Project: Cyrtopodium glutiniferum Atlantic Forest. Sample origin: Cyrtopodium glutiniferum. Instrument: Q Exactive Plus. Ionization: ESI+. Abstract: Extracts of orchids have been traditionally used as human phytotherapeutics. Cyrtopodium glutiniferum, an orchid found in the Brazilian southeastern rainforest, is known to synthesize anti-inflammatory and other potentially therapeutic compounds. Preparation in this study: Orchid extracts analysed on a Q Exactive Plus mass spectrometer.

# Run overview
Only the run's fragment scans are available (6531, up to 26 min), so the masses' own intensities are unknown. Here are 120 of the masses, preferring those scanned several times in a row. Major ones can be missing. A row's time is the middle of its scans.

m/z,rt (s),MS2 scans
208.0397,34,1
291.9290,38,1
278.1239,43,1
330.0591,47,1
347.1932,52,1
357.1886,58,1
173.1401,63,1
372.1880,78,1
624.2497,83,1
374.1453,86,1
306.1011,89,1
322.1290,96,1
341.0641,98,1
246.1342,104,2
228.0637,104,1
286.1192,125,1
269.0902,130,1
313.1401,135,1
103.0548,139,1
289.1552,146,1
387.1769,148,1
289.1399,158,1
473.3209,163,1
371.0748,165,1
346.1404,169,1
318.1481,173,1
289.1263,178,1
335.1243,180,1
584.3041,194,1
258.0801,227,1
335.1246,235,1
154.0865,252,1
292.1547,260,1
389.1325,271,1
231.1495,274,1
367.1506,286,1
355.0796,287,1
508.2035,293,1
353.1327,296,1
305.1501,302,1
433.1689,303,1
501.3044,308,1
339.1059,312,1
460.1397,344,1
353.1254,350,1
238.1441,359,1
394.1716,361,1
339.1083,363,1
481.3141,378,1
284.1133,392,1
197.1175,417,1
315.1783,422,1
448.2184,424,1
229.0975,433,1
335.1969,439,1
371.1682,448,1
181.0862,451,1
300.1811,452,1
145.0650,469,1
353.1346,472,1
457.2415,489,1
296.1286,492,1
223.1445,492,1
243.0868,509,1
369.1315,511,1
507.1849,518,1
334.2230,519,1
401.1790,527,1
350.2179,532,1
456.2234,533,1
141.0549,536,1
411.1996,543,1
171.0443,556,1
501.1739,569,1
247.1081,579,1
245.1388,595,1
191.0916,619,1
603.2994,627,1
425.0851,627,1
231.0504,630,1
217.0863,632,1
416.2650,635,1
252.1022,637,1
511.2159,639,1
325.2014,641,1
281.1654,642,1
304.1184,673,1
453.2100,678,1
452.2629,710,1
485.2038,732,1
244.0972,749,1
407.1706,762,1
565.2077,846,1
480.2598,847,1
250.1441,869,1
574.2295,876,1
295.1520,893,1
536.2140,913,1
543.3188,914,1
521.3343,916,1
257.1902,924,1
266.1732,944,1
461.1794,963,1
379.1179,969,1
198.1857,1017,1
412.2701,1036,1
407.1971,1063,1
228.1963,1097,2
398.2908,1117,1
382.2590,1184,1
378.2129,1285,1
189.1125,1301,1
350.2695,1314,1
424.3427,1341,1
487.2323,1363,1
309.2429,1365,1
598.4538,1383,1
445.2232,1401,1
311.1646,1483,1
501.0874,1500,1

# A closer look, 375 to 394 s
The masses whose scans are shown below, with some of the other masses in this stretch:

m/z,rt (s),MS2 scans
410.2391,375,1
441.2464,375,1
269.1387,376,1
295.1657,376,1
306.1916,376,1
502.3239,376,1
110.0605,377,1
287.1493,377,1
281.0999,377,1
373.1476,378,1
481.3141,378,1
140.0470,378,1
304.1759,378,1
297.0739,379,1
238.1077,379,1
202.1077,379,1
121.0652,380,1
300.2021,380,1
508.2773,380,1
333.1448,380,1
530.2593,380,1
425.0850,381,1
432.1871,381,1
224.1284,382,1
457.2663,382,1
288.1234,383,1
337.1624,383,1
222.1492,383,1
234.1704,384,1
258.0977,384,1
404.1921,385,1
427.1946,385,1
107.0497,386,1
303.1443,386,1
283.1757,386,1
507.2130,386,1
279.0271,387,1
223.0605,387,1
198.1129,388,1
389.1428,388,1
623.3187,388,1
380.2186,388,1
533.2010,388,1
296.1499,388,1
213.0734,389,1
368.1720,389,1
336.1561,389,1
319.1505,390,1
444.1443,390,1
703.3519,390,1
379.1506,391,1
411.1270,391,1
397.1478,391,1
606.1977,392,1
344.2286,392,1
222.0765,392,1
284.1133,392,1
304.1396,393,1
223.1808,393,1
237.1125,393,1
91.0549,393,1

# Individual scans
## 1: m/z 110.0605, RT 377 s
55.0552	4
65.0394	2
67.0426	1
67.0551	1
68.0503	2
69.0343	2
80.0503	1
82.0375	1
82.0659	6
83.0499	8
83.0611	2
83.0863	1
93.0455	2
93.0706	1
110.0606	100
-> Composition C6H8NO+; not identified further.
Fragment ions: 110.0606 precursor | 83.0499 C5H7O+ | 82.0659 C5H8N+ | 80.0503 C5H6N+ | 69.0343 C4H5O+ | 68.0503 C4H6N+ | 67.0551 C5H7+ | 65.0394 C5H5+ | 55.0552 C4H7+

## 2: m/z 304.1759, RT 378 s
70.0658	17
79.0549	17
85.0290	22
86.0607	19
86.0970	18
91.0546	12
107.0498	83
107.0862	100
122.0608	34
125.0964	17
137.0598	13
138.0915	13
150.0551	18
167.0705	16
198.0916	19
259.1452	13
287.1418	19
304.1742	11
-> Composition C14H26NO6+; not identified further.
Fragment ions: 304.1742 precursor | 167.0705 C9H11O3+ | 150.0551 C8H8NO2+ | 137.0598 C8H9O2+ | 125.0964 C8H13O+ | 107.0862 C8H11+ | 107.0498 C7H7O+ | 91.0546 C7H7+ | 85.0290 C4H5O2+ | 79.0549 C6H7+

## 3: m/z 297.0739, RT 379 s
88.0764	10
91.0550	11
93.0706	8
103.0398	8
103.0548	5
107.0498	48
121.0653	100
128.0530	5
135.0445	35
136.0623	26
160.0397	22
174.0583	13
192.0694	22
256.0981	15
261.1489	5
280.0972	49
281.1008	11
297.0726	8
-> Ion C12H18KO6+, likely [M+K]+ of C12H18O6; structure open. Another ion of the same compound would help confirm this.
Fragment ions: 297.0726 precursor | 135.0445 C8H7O2+ | 121.0653 C8H9O+ | 107.0498 C7H7O+ | 103.0548 C8H7+ | 103.0398 C4H7O3+ | 93.0706 C7H9+ | 91.0550 C7H7+

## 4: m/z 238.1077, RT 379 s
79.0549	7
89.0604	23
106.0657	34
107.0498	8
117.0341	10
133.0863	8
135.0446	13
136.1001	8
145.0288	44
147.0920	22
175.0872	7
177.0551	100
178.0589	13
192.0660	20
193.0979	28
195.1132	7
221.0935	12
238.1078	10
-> Ion C12H16NO4+, likely [M+H]+ of C12H15NO4; structure open.
Structure candidates for C12H15NO4 [M+H]+, most likely first: 2-aminoethyl (E)-3-(4-hydroxy-3-methoxyphenyl)prop-2-enoate, COc1cc(C=CC(=O)OCCN)ccc1O 18% | COc1cc(C=CC(=O)NCCO)ccc1O 9% | none of these 73%
Fragment ions: 238.1078 precursor | 192.0660 C10H10NO3+ | 177.0551 C10H9O3+ | 145.0288 C9H5O2+ | 135.0446 C8H7O2+ | 133.0863 C6H13O3+ | 117.0341 C8H5O+ | 107.0498 C7H7O+ | 106.0657 C7H8N+ | 89.0604 C4H9O2+ | 79.0549 C6H7+

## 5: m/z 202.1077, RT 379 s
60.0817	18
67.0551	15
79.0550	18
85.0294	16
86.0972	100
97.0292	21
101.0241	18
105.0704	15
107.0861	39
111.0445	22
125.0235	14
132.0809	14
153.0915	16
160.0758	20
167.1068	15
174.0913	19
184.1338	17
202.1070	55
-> Composition C9H16NO4+; not identified further.
Fragment ions: 202.1070 precursor | 125.0235 C6H5O3+ | 111.0445 C6H7O2+ | 107.0861 C8H11+ | 105.0704 C8H9+ | 101.0241 C4H5O3+ | 97.0292 C5H5O2+ | 86.0972 C5H12N+ | 85.0294 C4H5O2+ | 79.0550 C6H7+ | 67.0551 C5H7+ | 60.0817 C3H10N+

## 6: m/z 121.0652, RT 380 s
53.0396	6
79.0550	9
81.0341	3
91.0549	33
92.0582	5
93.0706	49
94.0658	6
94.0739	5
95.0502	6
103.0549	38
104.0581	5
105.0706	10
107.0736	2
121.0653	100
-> Composition C8H9O+; not identified further. Possibly formed in the source.
Fragment ions: 121.0653 precursor | 103.0549 C8H7+ | 95.0502 C6H7O+ | 93.0706 C7H9+ | 91.0549 C7H7+ | 81.0341 C5H5O+ | 79.0550 C6H7+ | 53.0396 C4H5+

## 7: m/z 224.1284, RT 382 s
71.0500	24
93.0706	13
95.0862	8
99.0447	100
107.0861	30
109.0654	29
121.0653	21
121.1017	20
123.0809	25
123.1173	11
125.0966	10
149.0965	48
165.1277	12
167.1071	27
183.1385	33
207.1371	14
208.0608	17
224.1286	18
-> Composition C12H18NO3+; not identified further.
Fragment ions: 224.1286 precursor | 167.1071 C10H15O2+ | 165.1277 C11H17O+ | 149.0965 C10H13O+ | 125.0966 C8H13O+ | 123.1173 C9H15+ | 123.0809 C8H11O+ | 121.1017 C9H13+ | 121.0653 C8H9O+ | 109.0654 C7H9O+ | 107.0861 C8H11+ | 99.0447 C5H7O2+ | 95.0862 C7H11+ | 93.0706 C7H9+ | 71.0500 C4H7O+

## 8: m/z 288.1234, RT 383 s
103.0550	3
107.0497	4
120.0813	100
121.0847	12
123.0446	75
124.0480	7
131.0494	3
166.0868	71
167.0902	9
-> Ion C16H18NO4+, likely [M+H]+ of C16H17NO4; structure open.
Fragment ions: 166.0868 C9H12NO2+ | 123.0446 C7H7O2+ | 120.0813 C8H10N+

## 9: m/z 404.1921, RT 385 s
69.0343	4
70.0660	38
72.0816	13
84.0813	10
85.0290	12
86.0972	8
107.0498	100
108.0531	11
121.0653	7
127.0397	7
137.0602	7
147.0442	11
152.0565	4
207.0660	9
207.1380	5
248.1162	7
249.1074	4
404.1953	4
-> Ion formula probably C18H30NO9+.
Fragment ions: 404.1953 precursor | 207.0660 C11H11O4+ | 152.0565 C4H10NO5+ | 147.0442 C9H7O2+ | 137.0602 C8H9O2+ | 127.0397 C6H7O3+ | 121.0653 C8H9O+ | 107.0498 C7H7O+ | 85.0290 C4H5O2+

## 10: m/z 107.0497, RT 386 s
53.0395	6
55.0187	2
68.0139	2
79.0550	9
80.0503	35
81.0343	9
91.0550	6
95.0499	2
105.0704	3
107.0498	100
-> Composition C7H7O+; not identified further.

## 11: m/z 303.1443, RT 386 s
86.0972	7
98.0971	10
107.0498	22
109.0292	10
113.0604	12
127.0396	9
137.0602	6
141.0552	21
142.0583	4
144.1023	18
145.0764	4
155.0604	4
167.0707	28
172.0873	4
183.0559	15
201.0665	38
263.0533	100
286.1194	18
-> Neutral losses: NH3 to 286.1194. By mass alone: 144.1023 C7H14NO2+, 141.0552 C7H9O3+, 127.0396 C6H7O3+, 113.0604 C6H9O2+, 109.0292 C6H5O2+, 107.0498 C7H7O+, 98.0971 C6H12N+, 86.0972 C5H12N+.

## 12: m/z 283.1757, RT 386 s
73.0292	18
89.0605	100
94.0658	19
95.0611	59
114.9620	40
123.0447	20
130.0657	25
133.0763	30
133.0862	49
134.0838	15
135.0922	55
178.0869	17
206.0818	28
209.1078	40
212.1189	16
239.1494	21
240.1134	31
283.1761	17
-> [M+H]+ of C12H26O7; a weak lead is Hexaethylene glycol, OCCOCCOCCOCCOCCOCCO or something close to it. Some main peaks are unassigned, so the spectrum may be mixed.

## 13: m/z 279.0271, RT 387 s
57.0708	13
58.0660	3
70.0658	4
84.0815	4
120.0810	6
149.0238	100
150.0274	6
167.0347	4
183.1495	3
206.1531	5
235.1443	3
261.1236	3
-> Ion C11H12KO6+, likely [M+K]+ of C11H12O6; structure open. Class: Benzene and substituted derivatives.
Structure candidates for C11H12O6 [M+K]+, most likely first: 2-(1,3-dihydroxypropan-2-yloxycarbonyl)benzoic acid, O=C(O)c1ccccc1C(=O)OC(CO)CO 14% | 2-(2,3-dihydroxypropoxycarbonyl)benzoic acid, O=C(O)c1ccccc1C(=O)OCC(O)CO 5% | 4-(2,3-dihydroxypropoxycarbonyl)benzoic acid, O=C(O)c1ccc(C(=O)OCC(O)CO)cc1 4% | none of these 77%
Fragment ions: 167.0347 C8H7O4+ | 149.0238 C8H5O3+ | 57.0708 C4H9+

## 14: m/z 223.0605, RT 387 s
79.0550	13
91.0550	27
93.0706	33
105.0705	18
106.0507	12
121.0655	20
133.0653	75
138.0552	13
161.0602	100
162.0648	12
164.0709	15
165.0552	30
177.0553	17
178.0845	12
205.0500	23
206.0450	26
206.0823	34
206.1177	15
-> Ion C11H11O5+, likely [M+H]+ of C11H10O5; structure open.
Fragment ions: 205.0500 C11H9O4+ | 177.0553 C10H9O3+ | 165.0552 C9H9O3+ | 161.0602 C10H9O2+ | 133.0653 C9H9O+ | 121.0655 C8H9O+ | 105.0705 C8H9+ | 93.0706 C7H9+ | 91.0550 C7H7+ | 79.0550 C6H7+

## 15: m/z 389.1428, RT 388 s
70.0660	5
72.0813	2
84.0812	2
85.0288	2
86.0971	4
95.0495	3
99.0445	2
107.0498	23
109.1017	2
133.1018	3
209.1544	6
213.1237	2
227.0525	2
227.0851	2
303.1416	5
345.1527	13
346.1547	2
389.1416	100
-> By mass alone: 133.1018 C10H13+, 109.1017 C8H13+, 107.0498 C7H7O+, 99.0445 C5H7O2+, 95.0495 C6H7O+, 86.0971 C5H12N+, 85.0288 C4H5O2+, 84.0812 C5H10N+, 72.0813 C4H10N+.

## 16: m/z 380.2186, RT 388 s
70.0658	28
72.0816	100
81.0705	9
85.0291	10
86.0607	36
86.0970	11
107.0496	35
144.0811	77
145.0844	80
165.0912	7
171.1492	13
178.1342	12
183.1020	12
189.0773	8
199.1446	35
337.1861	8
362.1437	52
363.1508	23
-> [M+H]+ of C19H29N3O5; a weak lead is Val-Val-Tyr, CC(C)C(N)C(=O)NC(C(=O)NC(Cc1ccc(O)cc1)C(=O)O)C(C)C or something close to it. Class: Polypeptides. A better scan would help confirm this.
Fragment ions: 199.1446 C10H19N2O2+ | 189.0773 C8H13O5+ | 183.1020 C10H15O3+ | 178.1342 C10H16N3+ | 171.1492 C9H19N2O+ | 165.0912 C10H13O2+ | 144.0811 C10H10N+ | 107.0496 C7H7O+ | 86.0970 C5H12N+ | 86.0607 C4H8NO+ | 85.0291 C4H5O2+ | 81.0705 C6H9+ | 72.0816 C4H10N+ | 70.0658 C4H8N+

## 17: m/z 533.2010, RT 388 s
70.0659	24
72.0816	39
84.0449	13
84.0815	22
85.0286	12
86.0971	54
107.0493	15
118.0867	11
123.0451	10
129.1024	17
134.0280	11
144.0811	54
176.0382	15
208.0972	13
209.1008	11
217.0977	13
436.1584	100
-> By mass alone: 144.0811 C10H10N+, 129.1024 C6H13N2O+, 123.0451 C7H7O2+, 118.0867 C5H12NO2+, 107.0493 C7H7O+, 86.0971 C5H12N+, 85.0286 C4H5O2+, 84.0815 C5H10N+, 84.0449 C4H6NO+, 72.0816 C4H10N+, 70.0659 C4H8N+.

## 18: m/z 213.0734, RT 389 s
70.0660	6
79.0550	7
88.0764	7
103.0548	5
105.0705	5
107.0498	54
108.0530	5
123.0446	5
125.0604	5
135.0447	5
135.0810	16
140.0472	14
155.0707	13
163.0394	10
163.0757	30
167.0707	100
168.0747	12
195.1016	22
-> Ion formula probably C8H14NaO5+. Another ion of the same compound would help confirm this.

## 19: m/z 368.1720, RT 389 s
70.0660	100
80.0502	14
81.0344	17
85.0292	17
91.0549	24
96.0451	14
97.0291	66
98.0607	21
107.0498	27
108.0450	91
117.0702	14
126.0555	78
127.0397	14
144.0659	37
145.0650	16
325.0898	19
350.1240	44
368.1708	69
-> By mass alone: 144.0659 C6H10NO3+, 127.0397 C6H7O3+, 126.0555 C6H8NO2+, 117.0702 C9H9+, 108.0450 C6H6NO+, 107.0498 C7H7O+, 98.0607 C5H8NO+, 97.0291 C5H5O2+, 96.0451 C5H6NO+, 91.0549 C7H7+, 85.0292 C4H5O2+, 80.0502 C5H6N+.

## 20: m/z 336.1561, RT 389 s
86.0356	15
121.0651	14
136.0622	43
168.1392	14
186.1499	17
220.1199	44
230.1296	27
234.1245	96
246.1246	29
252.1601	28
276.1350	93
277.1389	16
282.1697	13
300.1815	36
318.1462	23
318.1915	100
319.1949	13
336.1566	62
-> Neutral losses: H2O to 318.1462, HCl to 300.1815, C2H4O2 to 276.1350. By mass alone: 168.1392 C10H18NO+, 136.0622 C5H6N5+, 121.0651 C8H9O+.

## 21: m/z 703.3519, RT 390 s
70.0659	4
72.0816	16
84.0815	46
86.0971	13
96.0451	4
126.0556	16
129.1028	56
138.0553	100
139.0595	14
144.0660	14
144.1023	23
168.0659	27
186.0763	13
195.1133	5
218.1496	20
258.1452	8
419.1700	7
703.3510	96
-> Ion formula probably C30H51N6O13+.
Fragment ions: 703.3510 precursor | 195.1133 C10H15N2O2+ | 186.0763 C8H12NO4+ | 168.0659 C8H10NO3+ | 144.1023 C7H14NO2+ | 144.0660 C6H10NO3+ | 138.0553 C7H8NO2+ | 129.1028 C6H13N2O+ | 126.0556 C6H8NO2+ | 86.0971 C5H12N+ | 84.0815 C5H10N+ | 72.0816 C4H10N+ | 70.0659 C4H8N+

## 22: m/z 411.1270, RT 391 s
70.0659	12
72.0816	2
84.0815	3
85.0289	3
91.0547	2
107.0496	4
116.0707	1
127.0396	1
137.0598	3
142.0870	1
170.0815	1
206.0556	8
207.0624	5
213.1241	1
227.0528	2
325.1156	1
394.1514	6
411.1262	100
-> By mass alone: 142.0870 C7H12NO2+, 127.0396 C6H7O3+, 107.0496 C7H7O+, 91.0547 C7H7+, 85.0289 C4H5O2+, 84.0815 C5H10N+, 72.0816 C4H10N+, 70.0659 C4H8N+.

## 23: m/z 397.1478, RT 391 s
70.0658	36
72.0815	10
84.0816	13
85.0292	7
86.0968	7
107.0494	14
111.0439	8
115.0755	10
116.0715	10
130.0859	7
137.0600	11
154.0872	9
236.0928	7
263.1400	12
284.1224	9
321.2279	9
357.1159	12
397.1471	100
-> By mass alone: 154.0872 C8H12NO2+, 116.0715 C5H10NO2+, 107.0494 C7H7O+, 86.0968 C5H12N+, 85.0292 C4H5O2+, 84.0816 C5H10N+, 72.0815 C4H10N+, 70.0658 C4H8N+.

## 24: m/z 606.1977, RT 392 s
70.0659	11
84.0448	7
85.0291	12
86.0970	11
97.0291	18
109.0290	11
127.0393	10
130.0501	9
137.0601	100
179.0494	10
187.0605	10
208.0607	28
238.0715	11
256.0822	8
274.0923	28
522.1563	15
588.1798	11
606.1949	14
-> Ion formula probably C24H36N3O13S+.
Fragment ions: 606.1949 precursor | 522.1563 C23H28N3O9S+ | 256.0822 C11H14NO6+ | 238.0715 C11H12NO5+ | 208.0607 C10H10NO4+ | 187.0605 C8H11O5+ | 137.0601 C8H9O2+ | 130.0501 C5H8NO3+ | 127.0393 C6H7O3+ | 109.0290 C6H5O2+ | 97.0291 C5H5O2+ | 86.0970 C5H12N+ | 85.0291 C4H5O2+ | 84.0448 C4H6NO+ | 70.0659 C4H8N+

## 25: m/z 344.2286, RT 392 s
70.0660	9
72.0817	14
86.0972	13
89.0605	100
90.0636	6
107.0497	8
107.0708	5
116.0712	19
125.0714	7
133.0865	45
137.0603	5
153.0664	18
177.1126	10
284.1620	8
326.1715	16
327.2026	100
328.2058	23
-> Tentatively heptaethylene glycol, OCCOCCOCCOCCOCCOCCOCCO (C14H30O8, [M+NH4]+).
Structure candidates for C14H30O8 [M+NH4]+, most likely first: heptaethylene glycol, OCCOCCOCCOCCOCCOCCOCCO 65% | none of these 35%
Fragment ions: 327.2026 C14H31O8+ | 177.1126 C8H17O4+ | 137.0603 C8H9O2+ | 133.0865 C6H13O3+ | 107.0708 C4H11O3+ | 107.0497 C7H7O+ | 89.0605 C4H9O2+

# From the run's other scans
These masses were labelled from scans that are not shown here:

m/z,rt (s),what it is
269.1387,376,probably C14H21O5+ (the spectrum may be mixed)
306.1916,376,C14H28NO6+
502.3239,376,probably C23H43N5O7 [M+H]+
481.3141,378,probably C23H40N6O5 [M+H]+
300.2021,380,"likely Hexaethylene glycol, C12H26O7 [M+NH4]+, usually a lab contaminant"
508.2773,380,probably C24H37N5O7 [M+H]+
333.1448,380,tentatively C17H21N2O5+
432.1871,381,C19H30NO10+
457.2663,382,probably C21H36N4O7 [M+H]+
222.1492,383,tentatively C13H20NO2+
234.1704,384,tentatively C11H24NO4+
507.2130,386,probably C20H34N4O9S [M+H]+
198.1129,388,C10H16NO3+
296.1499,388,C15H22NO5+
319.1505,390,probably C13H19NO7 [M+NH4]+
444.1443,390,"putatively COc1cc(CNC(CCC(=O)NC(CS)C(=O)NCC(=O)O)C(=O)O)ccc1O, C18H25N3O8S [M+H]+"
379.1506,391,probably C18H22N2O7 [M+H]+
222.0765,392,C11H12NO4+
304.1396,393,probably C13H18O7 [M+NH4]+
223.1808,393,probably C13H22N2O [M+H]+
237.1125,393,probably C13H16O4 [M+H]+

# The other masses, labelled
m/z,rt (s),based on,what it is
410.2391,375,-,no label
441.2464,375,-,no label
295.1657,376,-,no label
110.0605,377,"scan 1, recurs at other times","C6H8NO+ (perhaps background, or a peak's tail)"
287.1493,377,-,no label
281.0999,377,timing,probably [M+Na]+ of the molecule that gives 297.0739 (C12H18O6)
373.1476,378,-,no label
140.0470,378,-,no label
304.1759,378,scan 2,C14H26NO6+
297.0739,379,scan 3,probably C12H18O6 [M+K]+
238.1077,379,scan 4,probably C12H15NO4 [M+H]+
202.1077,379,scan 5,C9H16NO4+
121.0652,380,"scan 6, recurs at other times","C8H9O+ (perhaps background, or a peak's tail)"
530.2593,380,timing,probably [M+Na]+ of the molecule that gives 508.2773 (C24H37N5O7)
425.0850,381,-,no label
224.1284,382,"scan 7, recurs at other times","C12H18NO3+ (perhaps background, or a peak's tail)"
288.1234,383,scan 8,probably C16H17NO4 [M+H]+
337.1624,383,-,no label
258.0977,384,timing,probably [M+NH4]+ of the molecule that gives 279.0271 (C11H12O6)
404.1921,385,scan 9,tentatively C18H30NO9+
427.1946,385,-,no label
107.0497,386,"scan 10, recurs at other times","probably C7H7O+ (perhaps background, or a peak's tail)"
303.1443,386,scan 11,no label
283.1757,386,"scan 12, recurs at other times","tentatively Hexaethylene glycol or an isomer, C12H26O7 [M+H]+ (the spectrum may be mixed), usually a lab contaminant (perhaps background, or a peak's tail)"
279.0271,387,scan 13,probably C11H12O6 [M+K]+
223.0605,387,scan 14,probably C11H10O5 [M+H]+
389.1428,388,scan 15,no label
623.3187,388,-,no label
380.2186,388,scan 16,"tentatively Val-Val-Tyr or an isomer, C19H29N3O5 [M+H]+"
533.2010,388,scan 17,no label
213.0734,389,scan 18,tentatively C8H14NaO5+
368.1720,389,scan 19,no label
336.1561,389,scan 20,no label
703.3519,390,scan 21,tentatively C30H51N6O13+
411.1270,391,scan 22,no label
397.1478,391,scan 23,no label
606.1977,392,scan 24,tentatively C24H36N3O13S+
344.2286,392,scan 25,"tentatively heptaethylene glycol, C14H30O8 [M+NH4]+, usually a lab contaminant"
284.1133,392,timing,probably [M+H-H2O]+ of the molecule that gives 319.1505 (C13H19NO7)
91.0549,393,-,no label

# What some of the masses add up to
- At 379 s, 2 masses probably come from one molecule, C12H18O6: 297.0739 [M+K]+ and 281.0999 [M+Na]+.
- At 380 s, 2 masses probably come from one molecule, C24H37N5O7: 508.2773 [M+H]+ and 530.2593 [M+Na]+.
- At 387 s, 2 masses probably come from one molecule, C11H12O6: 279.0271 [M+K]+ and 258.0977 [M+NH4]+.
- At 390 s, 2 masses probably come from one molecule, C13H19NO7: 319.1505 [M+NH4]+ and 284.1133 [M+H-H2O]+.